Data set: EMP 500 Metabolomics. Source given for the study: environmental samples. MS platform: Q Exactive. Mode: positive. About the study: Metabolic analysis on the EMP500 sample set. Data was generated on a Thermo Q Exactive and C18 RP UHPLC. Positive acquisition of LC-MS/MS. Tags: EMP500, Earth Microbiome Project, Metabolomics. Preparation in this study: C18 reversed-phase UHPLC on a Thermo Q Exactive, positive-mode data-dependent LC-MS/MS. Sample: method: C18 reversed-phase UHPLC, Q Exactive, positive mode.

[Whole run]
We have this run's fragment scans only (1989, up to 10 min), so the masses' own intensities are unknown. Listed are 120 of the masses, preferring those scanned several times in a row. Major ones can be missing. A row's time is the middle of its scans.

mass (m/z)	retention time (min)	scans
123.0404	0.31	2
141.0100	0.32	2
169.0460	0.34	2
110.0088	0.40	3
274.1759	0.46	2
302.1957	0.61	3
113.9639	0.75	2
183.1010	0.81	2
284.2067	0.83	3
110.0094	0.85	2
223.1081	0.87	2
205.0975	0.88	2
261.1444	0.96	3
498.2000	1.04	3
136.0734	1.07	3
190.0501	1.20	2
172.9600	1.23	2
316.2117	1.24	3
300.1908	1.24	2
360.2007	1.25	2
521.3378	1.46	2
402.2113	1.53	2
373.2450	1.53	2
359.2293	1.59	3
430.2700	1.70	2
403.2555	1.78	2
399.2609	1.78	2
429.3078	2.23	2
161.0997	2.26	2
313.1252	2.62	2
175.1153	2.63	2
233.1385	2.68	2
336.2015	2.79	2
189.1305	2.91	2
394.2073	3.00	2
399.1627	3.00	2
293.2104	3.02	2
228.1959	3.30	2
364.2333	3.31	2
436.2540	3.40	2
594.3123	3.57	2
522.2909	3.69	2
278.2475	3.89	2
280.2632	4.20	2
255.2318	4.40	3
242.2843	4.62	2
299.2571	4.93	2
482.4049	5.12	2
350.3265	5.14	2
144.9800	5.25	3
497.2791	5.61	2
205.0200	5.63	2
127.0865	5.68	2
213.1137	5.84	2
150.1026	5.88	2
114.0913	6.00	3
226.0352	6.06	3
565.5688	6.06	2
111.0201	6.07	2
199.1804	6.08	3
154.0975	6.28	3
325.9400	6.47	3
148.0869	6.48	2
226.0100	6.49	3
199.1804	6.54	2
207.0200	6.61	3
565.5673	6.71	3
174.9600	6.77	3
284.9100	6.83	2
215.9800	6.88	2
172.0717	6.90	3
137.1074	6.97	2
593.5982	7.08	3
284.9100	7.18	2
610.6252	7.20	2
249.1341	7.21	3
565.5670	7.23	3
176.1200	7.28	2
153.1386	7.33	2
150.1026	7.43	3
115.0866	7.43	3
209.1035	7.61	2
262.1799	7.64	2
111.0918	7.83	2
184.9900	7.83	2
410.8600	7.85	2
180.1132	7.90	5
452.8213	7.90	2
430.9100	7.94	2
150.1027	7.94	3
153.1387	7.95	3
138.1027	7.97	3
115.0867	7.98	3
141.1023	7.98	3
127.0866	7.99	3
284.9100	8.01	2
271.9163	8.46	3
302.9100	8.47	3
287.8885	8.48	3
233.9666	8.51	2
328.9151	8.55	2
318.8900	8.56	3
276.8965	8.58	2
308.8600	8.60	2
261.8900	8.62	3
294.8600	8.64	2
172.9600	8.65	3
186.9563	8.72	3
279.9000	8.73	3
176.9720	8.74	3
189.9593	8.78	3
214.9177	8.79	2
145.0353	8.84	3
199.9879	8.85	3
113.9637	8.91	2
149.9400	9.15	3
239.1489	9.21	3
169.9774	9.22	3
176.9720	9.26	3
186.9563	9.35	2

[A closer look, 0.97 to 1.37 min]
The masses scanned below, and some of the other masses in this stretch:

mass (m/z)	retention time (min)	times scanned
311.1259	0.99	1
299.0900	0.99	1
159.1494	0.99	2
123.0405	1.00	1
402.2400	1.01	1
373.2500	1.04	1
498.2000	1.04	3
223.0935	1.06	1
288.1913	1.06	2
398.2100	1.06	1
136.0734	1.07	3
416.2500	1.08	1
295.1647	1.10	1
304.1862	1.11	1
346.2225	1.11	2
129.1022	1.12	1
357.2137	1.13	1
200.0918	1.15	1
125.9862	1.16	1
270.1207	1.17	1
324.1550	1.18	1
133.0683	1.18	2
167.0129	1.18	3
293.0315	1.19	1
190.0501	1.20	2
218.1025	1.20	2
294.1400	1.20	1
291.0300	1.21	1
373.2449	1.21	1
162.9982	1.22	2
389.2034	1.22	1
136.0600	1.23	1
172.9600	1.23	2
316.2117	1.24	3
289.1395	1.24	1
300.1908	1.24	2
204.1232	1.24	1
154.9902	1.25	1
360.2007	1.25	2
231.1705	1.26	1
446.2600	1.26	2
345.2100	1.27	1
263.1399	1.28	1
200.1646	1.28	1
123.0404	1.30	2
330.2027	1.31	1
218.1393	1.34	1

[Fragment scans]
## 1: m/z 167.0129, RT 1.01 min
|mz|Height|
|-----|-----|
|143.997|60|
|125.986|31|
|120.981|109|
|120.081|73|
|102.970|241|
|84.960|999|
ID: Reads as inorganic or metal-containing ion. (p = 0.80)

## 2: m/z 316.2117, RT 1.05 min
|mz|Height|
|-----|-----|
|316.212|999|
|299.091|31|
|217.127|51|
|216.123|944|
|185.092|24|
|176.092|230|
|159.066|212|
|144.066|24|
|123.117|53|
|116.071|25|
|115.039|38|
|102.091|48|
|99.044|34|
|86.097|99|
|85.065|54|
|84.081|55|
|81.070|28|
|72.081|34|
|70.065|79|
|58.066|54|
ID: Tentatively COC(=O)CCC(=O)OCCN1C(C)(C)CC(O)CC1(C)C (C16H29NO5, [M+H]+). (p = 0.64).
Annotated peaks:
  58.066 C3H8N+
  70.065 C4H8N+
  84.081 C5H10N+
  85.065 C5H9O+
  86.097 C5H12N+
  102.091 C5H12NO+
  115.039 C5H7O3+
  123.117 C9H15+ (loss of C7H15NO5)
  159.066 C7H11O4+ (loss of C9H19NO)
  176.092 C7H14NO4+ (loss of C9H16O)
  216.123 C10H18NO4+ (loss of C6H12O)
  316.212 precursor
Ranked candidates for C16H29NO5 [M+H]+:
  COC(=O)CCC(=O)OCCN1C(C)(C)CC(O)CC1(C)C, p=64%
  C=C(CC(=O)OC)OOCCN1C(C)(C)CC(O)CC1(C)C, p=6%
  COC(=O)CCC(=O)OCCN1C(C)(C)CCC(O)C1(C)C, p=3%
  something else, p=27%

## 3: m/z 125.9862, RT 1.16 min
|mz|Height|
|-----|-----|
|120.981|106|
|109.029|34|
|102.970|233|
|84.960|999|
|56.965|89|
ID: Reads as calcium adduct ion (CaC3H4NO2+). (p = 0.65)

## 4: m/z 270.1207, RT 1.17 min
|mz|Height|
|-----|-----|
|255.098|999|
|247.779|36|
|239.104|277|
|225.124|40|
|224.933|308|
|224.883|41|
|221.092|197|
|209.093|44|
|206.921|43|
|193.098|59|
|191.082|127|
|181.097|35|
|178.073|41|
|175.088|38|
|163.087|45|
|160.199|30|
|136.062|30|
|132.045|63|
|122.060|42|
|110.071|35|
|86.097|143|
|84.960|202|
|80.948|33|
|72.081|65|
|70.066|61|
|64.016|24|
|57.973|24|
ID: Tentative composition C13H17N3NaO2+. This ion alone may not settle the call. (p = 0.56).
Annotated peaks:
  70.066 C4H8N+
  72.081 C4H10N+ (loss of C9H7N2NaO2)
  86.097 C5H12N+ (loss of C8H5N2NaO2)
  122.060 C7H8NO+ (loss of C6H9N2NaO)
  132.045 C8H6NO+ (loss of C5H11N2NaO)
  163.087 C9H11N2O+ (loss of C4H6NNaO)
  191.082 C10H11N2O2+ (loss of C3H6NNa)
  239.104 C12H14N3NaO+•
  255.098 C12H14N3NaO2+•

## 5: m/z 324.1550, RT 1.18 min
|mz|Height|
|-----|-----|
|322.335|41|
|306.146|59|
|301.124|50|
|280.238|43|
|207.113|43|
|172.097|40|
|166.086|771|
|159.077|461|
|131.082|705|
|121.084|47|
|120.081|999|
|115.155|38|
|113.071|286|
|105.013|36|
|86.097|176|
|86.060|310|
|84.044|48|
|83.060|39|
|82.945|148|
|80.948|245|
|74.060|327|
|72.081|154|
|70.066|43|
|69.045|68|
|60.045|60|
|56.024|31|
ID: [M+H]+ of C15H21N3O5; a weak lead is Gly-Thr-Phe, CC(O)C(NC(=O)CN)C(=O)NC(Cc1ccccc1)C(=O)O or something close to it. (p = 0.60). Class: Carboxylic acids and derivatives.
Annotated peaks:
  60.045 C2H6NO+
  69.045 C3H5N2+
  70.066 C4H8N+
  72.081 C4H10N+
  74.060 C3H8NO+
  84.044 C4H6NO+
  86.060 C4H8NO+
  86.097 C5H12N+
  113.071 C5H9N2O+
  120.081 C8H10N+
  131.082 C5H11N2O2+ (loss of C10H11NO3)
  159.077 C6H11N2O3+ (loss of C9H11NO2)
  166.086 C9H12NO2+ (loss of C6H10N2O3)
  172.097 C8H14NO3+ (loss of C7H8N2O2)
  207.113 C11H15N2O2+ (loss of C4H7NO3)
  306.146 C15H20N3O4+ (loss of H2O)

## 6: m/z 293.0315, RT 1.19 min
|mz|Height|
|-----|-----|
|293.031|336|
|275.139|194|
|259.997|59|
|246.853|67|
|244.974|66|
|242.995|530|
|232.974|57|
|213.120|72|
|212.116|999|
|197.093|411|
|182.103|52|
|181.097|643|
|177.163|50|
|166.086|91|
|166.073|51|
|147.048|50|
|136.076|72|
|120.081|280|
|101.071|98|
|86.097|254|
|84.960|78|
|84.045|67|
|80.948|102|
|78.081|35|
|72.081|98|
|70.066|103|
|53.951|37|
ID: Reads as magnesium adduct ion (MgC12H13O5S+). (p = 0.58)

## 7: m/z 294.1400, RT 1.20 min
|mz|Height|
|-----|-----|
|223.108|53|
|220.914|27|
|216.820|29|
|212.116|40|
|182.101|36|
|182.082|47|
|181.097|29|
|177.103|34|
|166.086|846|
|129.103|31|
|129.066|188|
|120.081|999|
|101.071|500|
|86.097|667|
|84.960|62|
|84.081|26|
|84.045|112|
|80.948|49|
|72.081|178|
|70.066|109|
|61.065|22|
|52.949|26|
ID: Low-mass fragments fit 101.071 C4H9N2O+, 86.097 C5H12N+, 84.045 C4H6NO+, 72.081 C4H10N+, 70.066 C4H8N+. Formula: undetermined. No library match.

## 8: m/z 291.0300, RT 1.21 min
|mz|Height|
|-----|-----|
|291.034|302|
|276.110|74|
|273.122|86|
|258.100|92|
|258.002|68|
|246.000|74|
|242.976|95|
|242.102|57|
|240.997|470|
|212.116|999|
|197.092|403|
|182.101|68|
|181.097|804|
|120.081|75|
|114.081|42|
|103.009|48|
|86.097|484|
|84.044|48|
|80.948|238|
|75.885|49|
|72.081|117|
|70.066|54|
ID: Low-mass fragments fit 86.097 C5H12N+, 72.081 C4H10N+, 70.066 C4H8N+. Formula: undetermined. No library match.

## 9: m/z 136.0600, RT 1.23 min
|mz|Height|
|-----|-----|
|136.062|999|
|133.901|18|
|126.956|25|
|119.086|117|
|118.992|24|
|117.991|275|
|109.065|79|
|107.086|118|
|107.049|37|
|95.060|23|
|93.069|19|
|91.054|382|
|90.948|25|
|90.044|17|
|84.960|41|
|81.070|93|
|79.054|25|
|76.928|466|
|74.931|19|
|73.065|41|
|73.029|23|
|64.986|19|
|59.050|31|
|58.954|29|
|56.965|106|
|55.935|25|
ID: Tentative composition C4H10NO4+. May be an in-source fragment.

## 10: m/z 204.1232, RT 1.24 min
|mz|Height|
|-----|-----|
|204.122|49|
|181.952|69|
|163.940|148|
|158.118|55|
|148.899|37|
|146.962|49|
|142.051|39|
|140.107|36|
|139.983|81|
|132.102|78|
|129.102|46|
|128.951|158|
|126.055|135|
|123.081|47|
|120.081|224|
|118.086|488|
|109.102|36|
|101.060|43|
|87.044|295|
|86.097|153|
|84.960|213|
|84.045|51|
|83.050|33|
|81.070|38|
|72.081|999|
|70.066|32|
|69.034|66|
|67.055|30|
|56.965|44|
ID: The ion is C9H18NO4+. This scan alone may not settle the call. (p = 0.93).
Annotated peaks:
  69.034 C4H5O+ (loss of C5H13NO3)
  72.081 C4H10N+ (loss of C5H8O4)
  84.045 C4H6NO+ (loss of C5H12O3)
  86.097 C5H12N+ (loss of C4H6O4)
  87.044 C4H7O2+ (loss of C5H11NO2)
  101.060 C5H9O2+ (loss of C4H9NO2)
  118.086 C5H12NO2+ (loss of C4H6O2)
  120.081 C8H10N+
  123.081 C8H11O+
  126.055 C6H8NO2+
  132.102 C6H14NO2+ (loss of C3H4O2)
  158.118 C8H16NO2+ (loss of CH2O2)
  204.122 precursor

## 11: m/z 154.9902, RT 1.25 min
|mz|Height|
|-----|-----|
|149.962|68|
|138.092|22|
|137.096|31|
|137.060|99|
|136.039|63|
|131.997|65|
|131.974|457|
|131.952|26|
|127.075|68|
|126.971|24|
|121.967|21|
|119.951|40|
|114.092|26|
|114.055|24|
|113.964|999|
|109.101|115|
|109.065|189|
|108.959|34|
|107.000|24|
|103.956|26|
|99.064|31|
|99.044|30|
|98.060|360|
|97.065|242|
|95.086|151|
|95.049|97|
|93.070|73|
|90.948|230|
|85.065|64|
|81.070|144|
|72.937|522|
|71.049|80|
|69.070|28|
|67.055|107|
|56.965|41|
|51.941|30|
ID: Reads as iron adduct ion (FeC4H7N2O+). (p = 0.96)

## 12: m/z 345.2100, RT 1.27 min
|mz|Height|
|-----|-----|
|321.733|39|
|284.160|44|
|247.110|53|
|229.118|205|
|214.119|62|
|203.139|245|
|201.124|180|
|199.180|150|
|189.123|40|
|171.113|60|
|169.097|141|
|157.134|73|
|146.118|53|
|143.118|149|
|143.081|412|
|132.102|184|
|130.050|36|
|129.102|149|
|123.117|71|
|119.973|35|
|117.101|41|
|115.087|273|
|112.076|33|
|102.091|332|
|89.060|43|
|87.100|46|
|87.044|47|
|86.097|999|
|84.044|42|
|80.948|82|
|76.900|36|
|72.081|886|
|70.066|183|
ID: Low-mass fragments fit 143.081 C6H11N2O2+, 123.117 C9H15+, 115.087 C5H11N2O+, 86.097 C5H12N+, 72.081 C4H10N+, 70.066 C4H8N+. Formula: undetermined. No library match.

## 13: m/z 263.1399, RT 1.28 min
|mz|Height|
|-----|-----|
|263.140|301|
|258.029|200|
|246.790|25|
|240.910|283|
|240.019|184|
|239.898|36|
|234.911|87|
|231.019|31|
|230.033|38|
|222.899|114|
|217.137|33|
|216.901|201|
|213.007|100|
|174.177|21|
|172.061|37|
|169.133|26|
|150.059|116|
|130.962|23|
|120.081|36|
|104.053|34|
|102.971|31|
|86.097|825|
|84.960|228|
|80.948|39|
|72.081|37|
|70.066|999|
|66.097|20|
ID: [M+H]+ of C14H18N2O3; a weak lead is Prolylyphenylalanine, O=C(O)C(Cc1ccccc1)NC(=O)C1CCCN1 or something close to it. (p = 0.60).
Annotated peaks:
  70.066 C4H8N+ (loss of C10H11NO3)
  86.097 C5H12N+ (loss of C9H7NO3)
  263.140 precursor

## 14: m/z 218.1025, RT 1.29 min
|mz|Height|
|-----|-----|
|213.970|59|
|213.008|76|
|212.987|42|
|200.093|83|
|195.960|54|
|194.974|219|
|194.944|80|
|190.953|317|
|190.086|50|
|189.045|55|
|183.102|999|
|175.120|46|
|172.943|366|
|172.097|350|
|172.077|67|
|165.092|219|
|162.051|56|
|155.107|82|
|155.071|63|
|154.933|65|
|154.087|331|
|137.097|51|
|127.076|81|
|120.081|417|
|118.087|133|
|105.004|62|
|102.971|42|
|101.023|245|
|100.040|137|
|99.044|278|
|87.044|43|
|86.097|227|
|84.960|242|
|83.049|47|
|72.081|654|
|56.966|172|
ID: C9H16NO5+; most likely C9H15NO5 as [M+H]+. No structure assigned. (p = 0.73).
Annotated peaks:
  72.081 C4H10N+ (loss of C5H6O5)
  83.049 C5H7O+ (loss of C4H9NO4)
  86.097 C5H12N+ (loss of C4H4O5)
  87.044 C4H7O2+ (loss of C5H9NO3)
  99.044 C5H7O2+ (loss of C4H9NO3)
  100.040 C4H6NO2+ (loss of C5H10O3)
  101.023 C4H5O3+ (loss of C5H11NO2)
  118.087 C5H12NO2+ (loss of C4H4O3)
  120.081 C8H10N+
  127.076 C7H11O2+ (loss of C2H5NO3)
  154.087 C8H12NO2+ (loss of CH2O2 + H2O)
  155.071 C8H11O3+ (loss of CH5NO2)
  172.097 C8H14NO3+ (loss of CH2O2)
  200.093 C9H14NO4+ (loss of H2O)
Ranked candidates for C9H15NO5 [M+H]+:
  2-(3-carboxypropanoylamino)-3-methylbutanoic acid, CC(C)C(NC(=O)CCC(=O)O)C(=O)O, p=38%
  N-(3-carboxypropanoyl)-norvaline, CCCC(NC(=O)CCC(=O)O)C(=O)O, p=14%
  something else, p=48%

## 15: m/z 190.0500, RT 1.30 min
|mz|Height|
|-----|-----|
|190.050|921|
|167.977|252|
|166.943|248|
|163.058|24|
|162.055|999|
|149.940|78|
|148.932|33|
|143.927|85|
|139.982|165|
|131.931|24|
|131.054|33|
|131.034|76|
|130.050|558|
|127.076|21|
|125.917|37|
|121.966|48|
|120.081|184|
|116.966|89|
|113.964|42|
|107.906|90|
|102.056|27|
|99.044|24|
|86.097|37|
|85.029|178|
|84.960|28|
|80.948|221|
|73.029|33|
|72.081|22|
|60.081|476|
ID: C10H8NO3+; most likely C10H7NO3 as [M+H]+. No structure assigned.

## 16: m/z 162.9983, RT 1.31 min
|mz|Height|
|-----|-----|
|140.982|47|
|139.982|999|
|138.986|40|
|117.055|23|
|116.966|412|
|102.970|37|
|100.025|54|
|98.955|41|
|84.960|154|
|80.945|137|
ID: Reads as inorganic or metal-containing ion. (p = 0.80)

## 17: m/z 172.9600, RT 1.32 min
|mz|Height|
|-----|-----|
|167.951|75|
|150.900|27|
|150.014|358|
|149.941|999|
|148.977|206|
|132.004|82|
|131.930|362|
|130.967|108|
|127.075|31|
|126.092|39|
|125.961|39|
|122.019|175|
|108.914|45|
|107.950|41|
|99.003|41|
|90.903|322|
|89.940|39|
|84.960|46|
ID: Reads as inorganic or metal-containing ion. (p = 0.80)

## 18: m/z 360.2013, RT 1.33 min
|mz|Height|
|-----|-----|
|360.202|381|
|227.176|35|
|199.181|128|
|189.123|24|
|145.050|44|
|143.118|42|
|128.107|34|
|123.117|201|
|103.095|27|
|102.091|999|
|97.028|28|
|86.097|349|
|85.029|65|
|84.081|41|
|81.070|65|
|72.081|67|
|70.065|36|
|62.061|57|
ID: C17H30NO7+; most likely C17H29NO7 as [M+H]+. No structure assigned. (p = 0.87).
Annotated peaks:
  62.061 C2H8NO+
  72.081 C4H10N+
  81.070 C6H9+
  84.081 C5H10N+
  85.029 C4H5O2+
  86.097 C5H12N+
  102.091 C5H12NO+
  123.117 C9H15+
  145.050 C6H9O4+
  360.202 precursor
Ranked candidates for C17H29NO7 [M+H]+:
  CC1(C)CC(OC(=O)CC(CC(=O)O)C(=O)O)CC(C)(C)N1CCO (in silico), p=13%
  something else, p=87%

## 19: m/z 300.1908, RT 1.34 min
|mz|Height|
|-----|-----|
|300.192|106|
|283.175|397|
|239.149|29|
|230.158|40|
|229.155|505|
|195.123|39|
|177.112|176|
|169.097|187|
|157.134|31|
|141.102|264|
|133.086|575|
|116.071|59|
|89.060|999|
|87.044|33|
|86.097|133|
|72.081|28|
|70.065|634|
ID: Tentative composition C14H26N3O4+. (p = 0.70).
Annotated peaks:
  70.065 C4H8N+
  86.097 C5H12N+
  116.071 C5H10NO2+ (loss of C9H16N2O2)
  141.102 C7H13N2O+ (loss of C7H13NO3)
  169.097 C8H13N2O2+ (loss of C6H13NO2)
  229.155 C11H21N2O3+ (loss of C3H5NO)
  300.192 precursor

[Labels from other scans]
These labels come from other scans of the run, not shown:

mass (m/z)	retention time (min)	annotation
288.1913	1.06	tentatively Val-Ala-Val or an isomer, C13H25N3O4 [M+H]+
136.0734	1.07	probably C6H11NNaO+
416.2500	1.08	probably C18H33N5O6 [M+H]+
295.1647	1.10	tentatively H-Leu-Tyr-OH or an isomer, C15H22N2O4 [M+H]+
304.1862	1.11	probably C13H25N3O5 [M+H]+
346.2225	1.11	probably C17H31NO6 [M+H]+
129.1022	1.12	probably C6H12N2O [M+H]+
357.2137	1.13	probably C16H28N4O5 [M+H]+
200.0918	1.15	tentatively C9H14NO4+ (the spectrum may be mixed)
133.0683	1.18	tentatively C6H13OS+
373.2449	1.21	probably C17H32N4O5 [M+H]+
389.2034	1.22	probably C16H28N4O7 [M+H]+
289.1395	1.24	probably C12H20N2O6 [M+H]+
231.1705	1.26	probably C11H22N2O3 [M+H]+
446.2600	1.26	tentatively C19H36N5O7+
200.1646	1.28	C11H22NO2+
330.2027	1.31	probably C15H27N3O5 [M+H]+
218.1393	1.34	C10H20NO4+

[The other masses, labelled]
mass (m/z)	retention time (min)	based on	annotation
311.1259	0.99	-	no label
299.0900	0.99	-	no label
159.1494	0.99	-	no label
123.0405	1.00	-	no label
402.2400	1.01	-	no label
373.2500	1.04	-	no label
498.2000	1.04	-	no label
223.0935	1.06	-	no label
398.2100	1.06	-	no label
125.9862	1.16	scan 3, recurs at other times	probably a calcium adduct ion (perhaps background, or a peak's tail)
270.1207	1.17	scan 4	tentatively C13H17N3NaO2+
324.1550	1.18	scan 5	tentatively Gly-Thr-Phe or an isomer, C15H21N3O5 [M+H]+
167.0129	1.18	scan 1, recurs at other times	probably an inorganic or metal-containing ion (perhaps background, or a peak's tail)
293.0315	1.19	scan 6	probably a magnesium adduct ion
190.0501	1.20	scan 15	probably C10H7NO3 [M+H]+
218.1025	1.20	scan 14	probably C9H15NO5 [M+H]+
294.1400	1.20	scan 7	no label
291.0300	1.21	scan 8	no label
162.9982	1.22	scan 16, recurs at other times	probably an inorganic or metal-containing ion (perhaps background, or a peak's tail)
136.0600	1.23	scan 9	tentatively C4H10NO4+
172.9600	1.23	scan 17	probably an inorganic or metal-containing ion
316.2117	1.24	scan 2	tentatively COC(=O)CCC(=O)OCCN1C(C)(C)CC(O)CC1(C)C, C16H29NO5 [M+H]+, usually a lab contaminant
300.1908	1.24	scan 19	tentatively C14H26N3O4+
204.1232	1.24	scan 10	probably C9H18NO4+
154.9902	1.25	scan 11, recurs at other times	probably an iron adduct ion (perhaps background, or a peak's tail)
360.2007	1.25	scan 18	probably C17H29NO7 [M+H]+
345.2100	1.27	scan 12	no label
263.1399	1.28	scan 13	tentatively Prolylyphenylalanine or an isomer, C14H18N2O3 [M+H]+
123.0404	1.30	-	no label